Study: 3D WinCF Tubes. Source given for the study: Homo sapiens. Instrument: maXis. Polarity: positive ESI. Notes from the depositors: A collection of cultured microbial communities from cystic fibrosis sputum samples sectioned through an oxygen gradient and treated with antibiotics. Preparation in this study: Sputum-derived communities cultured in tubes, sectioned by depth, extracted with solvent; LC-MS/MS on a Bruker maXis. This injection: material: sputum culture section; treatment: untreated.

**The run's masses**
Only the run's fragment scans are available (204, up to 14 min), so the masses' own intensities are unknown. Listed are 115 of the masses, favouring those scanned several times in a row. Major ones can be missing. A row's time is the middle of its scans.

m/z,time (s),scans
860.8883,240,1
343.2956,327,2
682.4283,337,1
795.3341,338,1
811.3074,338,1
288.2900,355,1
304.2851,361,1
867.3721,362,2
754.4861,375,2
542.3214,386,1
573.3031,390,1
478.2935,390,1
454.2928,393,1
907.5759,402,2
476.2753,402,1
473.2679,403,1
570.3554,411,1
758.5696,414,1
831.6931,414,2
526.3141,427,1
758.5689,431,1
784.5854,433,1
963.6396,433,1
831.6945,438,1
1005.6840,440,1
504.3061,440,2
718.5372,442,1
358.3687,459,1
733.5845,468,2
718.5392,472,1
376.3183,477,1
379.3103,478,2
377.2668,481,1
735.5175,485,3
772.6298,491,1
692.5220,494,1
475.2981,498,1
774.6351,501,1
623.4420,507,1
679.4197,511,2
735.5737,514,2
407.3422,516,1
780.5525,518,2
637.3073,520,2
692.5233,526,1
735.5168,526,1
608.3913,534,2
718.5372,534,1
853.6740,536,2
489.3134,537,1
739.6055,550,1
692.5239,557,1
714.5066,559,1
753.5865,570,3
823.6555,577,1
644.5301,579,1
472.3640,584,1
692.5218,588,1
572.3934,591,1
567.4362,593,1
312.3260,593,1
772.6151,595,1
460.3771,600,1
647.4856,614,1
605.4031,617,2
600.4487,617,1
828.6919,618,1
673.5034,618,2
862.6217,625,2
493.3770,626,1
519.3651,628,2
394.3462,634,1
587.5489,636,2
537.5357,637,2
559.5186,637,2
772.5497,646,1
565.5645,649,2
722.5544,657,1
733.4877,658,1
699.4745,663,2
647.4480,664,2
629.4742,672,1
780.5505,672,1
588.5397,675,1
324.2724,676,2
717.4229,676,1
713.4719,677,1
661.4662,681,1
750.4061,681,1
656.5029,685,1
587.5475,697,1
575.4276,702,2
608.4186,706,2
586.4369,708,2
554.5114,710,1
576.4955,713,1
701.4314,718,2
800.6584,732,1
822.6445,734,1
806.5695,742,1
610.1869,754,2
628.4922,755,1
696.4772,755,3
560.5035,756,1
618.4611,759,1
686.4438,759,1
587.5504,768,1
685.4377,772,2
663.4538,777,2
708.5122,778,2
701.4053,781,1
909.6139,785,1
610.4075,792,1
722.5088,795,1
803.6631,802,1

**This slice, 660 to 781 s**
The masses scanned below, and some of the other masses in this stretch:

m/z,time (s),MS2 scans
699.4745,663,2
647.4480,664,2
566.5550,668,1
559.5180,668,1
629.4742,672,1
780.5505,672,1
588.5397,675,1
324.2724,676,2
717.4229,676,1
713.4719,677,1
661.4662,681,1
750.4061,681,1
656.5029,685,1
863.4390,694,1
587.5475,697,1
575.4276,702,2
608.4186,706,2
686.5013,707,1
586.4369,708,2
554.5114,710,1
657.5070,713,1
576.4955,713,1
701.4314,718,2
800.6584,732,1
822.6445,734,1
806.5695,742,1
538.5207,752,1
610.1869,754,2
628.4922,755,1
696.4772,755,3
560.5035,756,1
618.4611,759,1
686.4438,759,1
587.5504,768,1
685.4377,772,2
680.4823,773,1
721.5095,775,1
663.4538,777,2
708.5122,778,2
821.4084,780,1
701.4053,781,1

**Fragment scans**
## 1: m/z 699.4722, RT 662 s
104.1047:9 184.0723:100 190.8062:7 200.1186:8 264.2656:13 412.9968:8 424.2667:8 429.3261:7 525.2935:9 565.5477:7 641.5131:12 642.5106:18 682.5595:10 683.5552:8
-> Tentative composition C37H68N2O8P+.
Assigned peaks:
- 264.2656: C18H34N+
- 525.2935: C28H46O7P+ (C9H22N2O lost)

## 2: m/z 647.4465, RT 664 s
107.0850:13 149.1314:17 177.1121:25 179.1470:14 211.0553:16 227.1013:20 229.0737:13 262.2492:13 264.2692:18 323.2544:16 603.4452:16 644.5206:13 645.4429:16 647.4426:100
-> Tentative composition C36H64NaO8+. This ion alone may not settle the call.

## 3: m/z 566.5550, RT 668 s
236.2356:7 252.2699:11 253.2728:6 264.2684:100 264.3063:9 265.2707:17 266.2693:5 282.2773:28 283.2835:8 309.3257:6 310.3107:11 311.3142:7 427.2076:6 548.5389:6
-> A weak lead: Cer 36:1;O2, C36H71NO3, [M+H]+. (p = 0.55).
Assigned peaks:
- 236.2356: C16H30N+
- 252.2699: C17H34N+
- 264.2684: C18H34N+
- 282.2773: C18H36NO+
- 310.3107: C20H40NO+
- 548.5389: C36H70NO2+ (H2O lost)

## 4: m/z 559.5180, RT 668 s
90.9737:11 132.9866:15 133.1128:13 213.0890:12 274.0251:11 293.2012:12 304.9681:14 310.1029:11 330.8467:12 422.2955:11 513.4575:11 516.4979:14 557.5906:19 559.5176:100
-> Tentative composition C34H68N2NaO2+. This ion alone may not settle the call.

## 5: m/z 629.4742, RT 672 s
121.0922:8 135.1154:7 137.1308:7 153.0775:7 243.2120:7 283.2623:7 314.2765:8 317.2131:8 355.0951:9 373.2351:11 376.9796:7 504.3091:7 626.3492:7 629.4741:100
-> Tentative composition C37H66NaO6+. This ion alone may not settle the call.

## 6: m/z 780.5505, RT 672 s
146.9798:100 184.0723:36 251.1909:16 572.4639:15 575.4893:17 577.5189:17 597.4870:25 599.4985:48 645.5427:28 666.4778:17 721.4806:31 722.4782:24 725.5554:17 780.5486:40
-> Tentative composition C42H80NNaO8P+. (p = 0.90).
Assigned peaks:
- 721.4806: C39H71NaO8P+ (C3H9N lost)

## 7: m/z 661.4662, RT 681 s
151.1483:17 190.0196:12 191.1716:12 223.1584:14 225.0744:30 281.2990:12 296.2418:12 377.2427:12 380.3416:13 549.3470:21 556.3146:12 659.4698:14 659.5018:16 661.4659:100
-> Tentative composition C37H66NaO8+. This ion alone may not settle the call.

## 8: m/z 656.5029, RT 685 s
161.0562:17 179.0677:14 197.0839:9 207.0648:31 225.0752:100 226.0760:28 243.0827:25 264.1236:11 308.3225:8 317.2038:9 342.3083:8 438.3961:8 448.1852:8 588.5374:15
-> Tentative composition C37H70NO8+. A better scan would help confirm this. (p = 0.70).
Assigned peaks:
- 207.0648: C11H11O4+
- 225.0752: C11H13O5+
- 264.1236: C14H18NO4+
- 438.3961: C27H52NO3+

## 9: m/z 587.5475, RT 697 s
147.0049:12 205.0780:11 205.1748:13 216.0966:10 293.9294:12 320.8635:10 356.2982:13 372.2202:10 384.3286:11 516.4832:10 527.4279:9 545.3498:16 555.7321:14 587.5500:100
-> Tentative composition C36H72N2NaO2+. This ion alone may not settle the call.

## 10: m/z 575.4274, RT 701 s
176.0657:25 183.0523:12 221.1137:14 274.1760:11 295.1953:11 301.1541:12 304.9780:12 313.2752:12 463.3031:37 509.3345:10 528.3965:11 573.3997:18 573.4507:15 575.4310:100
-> Tentative composition C33H60NaO6+. A better scan would help confirm this.

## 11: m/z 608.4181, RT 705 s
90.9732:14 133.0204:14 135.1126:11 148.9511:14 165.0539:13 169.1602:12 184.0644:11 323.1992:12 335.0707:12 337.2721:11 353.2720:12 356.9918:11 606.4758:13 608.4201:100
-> Tentative composition C38H55N3NaO2+. This ion alone may not settle the call.

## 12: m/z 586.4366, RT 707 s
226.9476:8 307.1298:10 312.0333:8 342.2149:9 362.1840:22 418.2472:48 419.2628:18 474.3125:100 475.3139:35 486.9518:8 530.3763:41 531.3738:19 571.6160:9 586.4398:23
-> Tentative composition C38H56N3O2+. A better scan would help confirm this. (p = 0.73).
Assigned peaks:
- 342.2149: C20H28N3O2+
- 362.1840: C22H24N3O2+
- 418.2472: C26H32N3O2+ (C12H24 lost)
- 474.3125: C30H40N3O2+ (C8H16 lost)
- 530.3763: C34H48N3O2+ (C4H8 lost)
- 586.4398: C38H56N3O2+ precursor

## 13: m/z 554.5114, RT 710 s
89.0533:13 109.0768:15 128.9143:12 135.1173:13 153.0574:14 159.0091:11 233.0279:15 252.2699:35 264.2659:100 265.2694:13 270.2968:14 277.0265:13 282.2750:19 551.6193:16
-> Probably Cer 34:1;O3, C34H67NO4, as [M+H]+.

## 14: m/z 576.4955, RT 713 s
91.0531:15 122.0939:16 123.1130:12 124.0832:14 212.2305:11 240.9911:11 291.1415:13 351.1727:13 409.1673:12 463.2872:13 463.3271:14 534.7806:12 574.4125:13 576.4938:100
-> Comes out with scan 13, and the two masses fit one molecule, C34H67NO4, as [M+H]+ there and [M+Na]+ here. That would make the ion C34H67NNaO4+.

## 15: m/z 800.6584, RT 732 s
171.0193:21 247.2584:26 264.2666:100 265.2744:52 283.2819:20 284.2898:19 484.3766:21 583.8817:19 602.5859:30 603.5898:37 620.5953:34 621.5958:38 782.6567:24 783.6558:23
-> A weak lead: HexCer 40:1;O3, C46H89NO9, [M+H]+.

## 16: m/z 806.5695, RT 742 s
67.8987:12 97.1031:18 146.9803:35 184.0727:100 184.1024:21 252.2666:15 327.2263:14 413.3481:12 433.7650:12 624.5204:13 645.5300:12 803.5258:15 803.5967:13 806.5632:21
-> C46H81NO8P+; most likely C46H80NO8P as [M+H]+. No structure assigned.

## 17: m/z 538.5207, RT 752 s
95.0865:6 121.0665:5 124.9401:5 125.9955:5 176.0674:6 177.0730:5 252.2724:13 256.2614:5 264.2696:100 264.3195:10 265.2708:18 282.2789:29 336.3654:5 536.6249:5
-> Fragments are those of a ceramide. Mass fits Cer 18:1;O2/16:0, C34H67NO3, as [M+H]+.
Assigned peaks:
- 95.0865: C7H11+
- 256.2614: C16H34NO+
- 264.2696: C18H34N+
- 282.2789: C18H36NO+

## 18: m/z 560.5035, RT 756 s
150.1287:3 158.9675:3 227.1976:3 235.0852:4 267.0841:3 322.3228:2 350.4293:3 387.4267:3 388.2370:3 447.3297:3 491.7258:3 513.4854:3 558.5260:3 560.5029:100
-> Appears at about the same time as scan 17, and together they fit one molecule, C34H67NO3, as [M+H]+ there and [M+Na]+ here. The ion is then C34H67NNaO3+.

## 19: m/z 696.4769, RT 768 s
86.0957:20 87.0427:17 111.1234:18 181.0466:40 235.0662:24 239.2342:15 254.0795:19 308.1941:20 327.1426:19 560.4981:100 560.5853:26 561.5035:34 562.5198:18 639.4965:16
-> By mass alone: 87.0427 C4H7O2+, 86.0957 C5H12N+. No formula scored well. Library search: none.

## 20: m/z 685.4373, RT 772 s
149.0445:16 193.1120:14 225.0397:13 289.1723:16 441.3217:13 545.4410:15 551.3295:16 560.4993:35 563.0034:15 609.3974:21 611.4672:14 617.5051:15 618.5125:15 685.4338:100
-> Tentative composition C42H63NaO4P+. This ion alone may not settle the call.

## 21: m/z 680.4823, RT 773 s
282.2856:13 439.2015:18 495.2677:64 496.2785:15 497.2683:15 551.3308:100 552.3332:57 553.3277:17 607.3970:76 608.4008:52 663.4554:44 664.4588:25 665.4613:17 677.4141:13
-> [M+NH4]+ of C42H63O4P, probably Tris(2,4-di-tert-butylphenyl)phosphate, CC(C)(C)c1ccc(OP(=O)(Oc2ccc(C(C)(C)C)cc2C(C)(C)C)Oc2ccc(C(C)(C)C)cc2C(C)(C)C)c(C(C)(C)C)c1. (p = 0.75).
Assigned peaks:
- 439.2015: C26H32O4P+
- 495.2677: C30H40O4P+ (C12H27N lost)
- 551.3308: C34H48O4P+ (C8H19N lost)
- 663.4554: C42H64O4P+ (NH3 lost)
Possible structures for C42H63O4P [M+NH4]+ (probability):
- Tris(2,4-di-tert-butylphenyl)phosphate, CC(C)(C)c1ccc(OP(=O)(Oc2ccc(C(C)(C)C)cc2C(C)(C)C)Oc2ccc(C(C)(C)C)cc2C(C)(C)C)c(C(C)(C)C)c1 75%
- other 25%

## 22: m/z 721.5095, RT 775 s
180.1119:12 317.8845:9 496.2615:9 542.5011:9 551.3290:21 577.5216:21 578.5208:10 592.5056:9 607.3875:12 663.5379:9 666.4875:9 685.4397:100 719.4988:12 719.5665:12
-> Tentative composition C44H70N2O4P+. This ion alone may not settle the call. Much of the strong signal is not assigned to this ion.

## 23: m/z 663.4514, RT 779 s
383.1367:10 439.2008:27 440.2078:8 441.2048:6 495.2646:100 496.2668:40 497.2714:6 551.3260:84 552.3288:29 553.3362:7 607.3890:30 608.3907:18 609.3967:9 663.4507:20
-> Appears at about the same time as scan 21, and together they fit one molecule, C42H63O4P, as [M+NH4]+ there and [M+H]+ here. Neutral formula C42H63O4P ([M+H]+); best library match Tris(2,4-di-tert-butylphenyl)phosphate, SMILES CC(C)(C)c1ccc(OP(=O)(Oc2ccc(C(C)(C)C)cc2C(C)(C)C)Oc2ccc(C(C)(C)C)cc2C(C)(C)C)c(C(C)(C)C)c1.
Assigned peaks:
- 383.1367: C22H24O4P+
- 439.2008: C26H32O4P+
- 495.2646: C30H40O4P+ (C12H24 lost)
- 551.3260: C34H48O4P+ (C8H16 lost)
- 607.3890: C38H56O4P+ (C4H8 lost)
- 663.4507: C42H64O4P+ precursor

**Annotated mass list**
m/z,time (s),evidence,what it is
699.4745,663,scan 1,tentatively C37H68N2O8P+
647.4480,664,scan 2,tentatively C36H64NaO8+
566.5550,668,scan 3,"tentatively Cer 36:1;O2, C36H71NO3 [M+H]+"
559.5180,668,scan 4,tentatively C34H68N2NaO2+
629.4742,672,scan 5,tentatively C37H66NaO6+
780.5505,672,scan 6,tentatively C42H80NNaO8P+
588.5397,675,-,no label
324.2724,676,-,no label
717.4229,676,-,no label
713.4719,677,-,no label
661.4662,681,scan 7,tentatively C37H66NaO8+
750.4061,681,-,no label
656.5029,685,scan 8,tentatively C37H70NO8+
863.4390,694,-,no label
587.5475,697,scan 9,tentatively C36H72N2NaO2+
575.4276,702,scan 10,tentatively C33H60NaO6+
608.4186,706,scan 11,tentatively C38H55N3NaO2+
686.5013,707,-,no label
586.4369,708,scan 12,tentatively C38H56N3O2+
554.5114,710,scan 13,"likely Cer 34:1;O3, C34H67NO4 [M+H]+"
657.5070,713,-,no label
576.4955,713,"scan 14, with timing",probably [M+Na]+ of the molecule that gives 554.5114 (likely Cer 34:1;O3)
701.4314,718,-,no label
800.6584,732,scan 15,"tentatively HexCer 40:1;O3, C46H89NO9 [M+H]+"
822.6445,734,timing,probably [M+Na]+ of the molecule that gives 800.6584 (tentatively HexCer 40:1;O3)
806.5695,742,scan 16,probably C46H80NO8P [M+H]+
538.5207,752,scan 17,"Cer 18:1;O2/16:0, C34H67NO3 [M+H]+"
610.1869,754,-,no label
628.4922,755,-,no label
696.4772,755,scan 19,no label
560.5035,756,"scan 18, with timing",probably [M+Na]+ of the molecule that gives 538.5207 (Cer 18:1;O2/16:0)
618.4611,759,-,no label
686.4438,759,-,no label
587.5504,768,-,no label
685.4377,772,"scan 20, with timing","probably [M+Na]+ of the molecule that gives 663.4538 (putatively Tris(2,4-di-tert-butylphenyl)phosphate), usually a lab contaminant"
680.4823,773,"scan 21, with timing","probably [M+NH4]+ of the molecule that gives 663.4538 (putatively Tris(2,4-di-tert-butylphenyl)phosphate), usually a lab contaminant"
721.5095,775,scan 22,tentatively C44H70N2O4P+ (the spectrum may be mixed)
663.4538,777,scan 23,"putatively Tris(2,4-di-tert-butylphenyl)phosphate, C42H63O4P [M+H]+, usually a lab contaminant"
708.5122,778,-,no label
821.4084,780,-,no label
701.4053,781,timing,"probably [M+K]+ of the molecule that gives 663.4538 (putatively Tris(2,4-di-tert-butylphenyl)phosphate), usually a lab contaminant"

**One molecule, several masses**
- At 710 s, 2 masses probably come from one molecule, likely Cer 34:1;O3 (C34H67NO4): 554.5114 [M+H]+ and 576.4955 [M+Na]+.
- At 732 s, 2 masses probably come from one molecule, tentatively HexCer 40:1;O3 (C46H89NO9): 800.6584 [M+H]+ and 822.6445 [M+Na]+.
- At 752 s, 2 masses probably come from one molecule, Cer 18:1;O2/16:0 (C34H67NO3): 538.5207 [M+H]+ and 560.5035 [M+Na]+.
- At 777 s, 4 masses probably come from one molecule, putatively Tris(2,4-di-tert-butylphenyl)phosphate (C42H63O4P), usually a lab contaminant: 663.4538 [M+H]+, 685.4377 [M+Na]+, 680.4823 [M+NH4]+ and 701.4053 [M+K]+.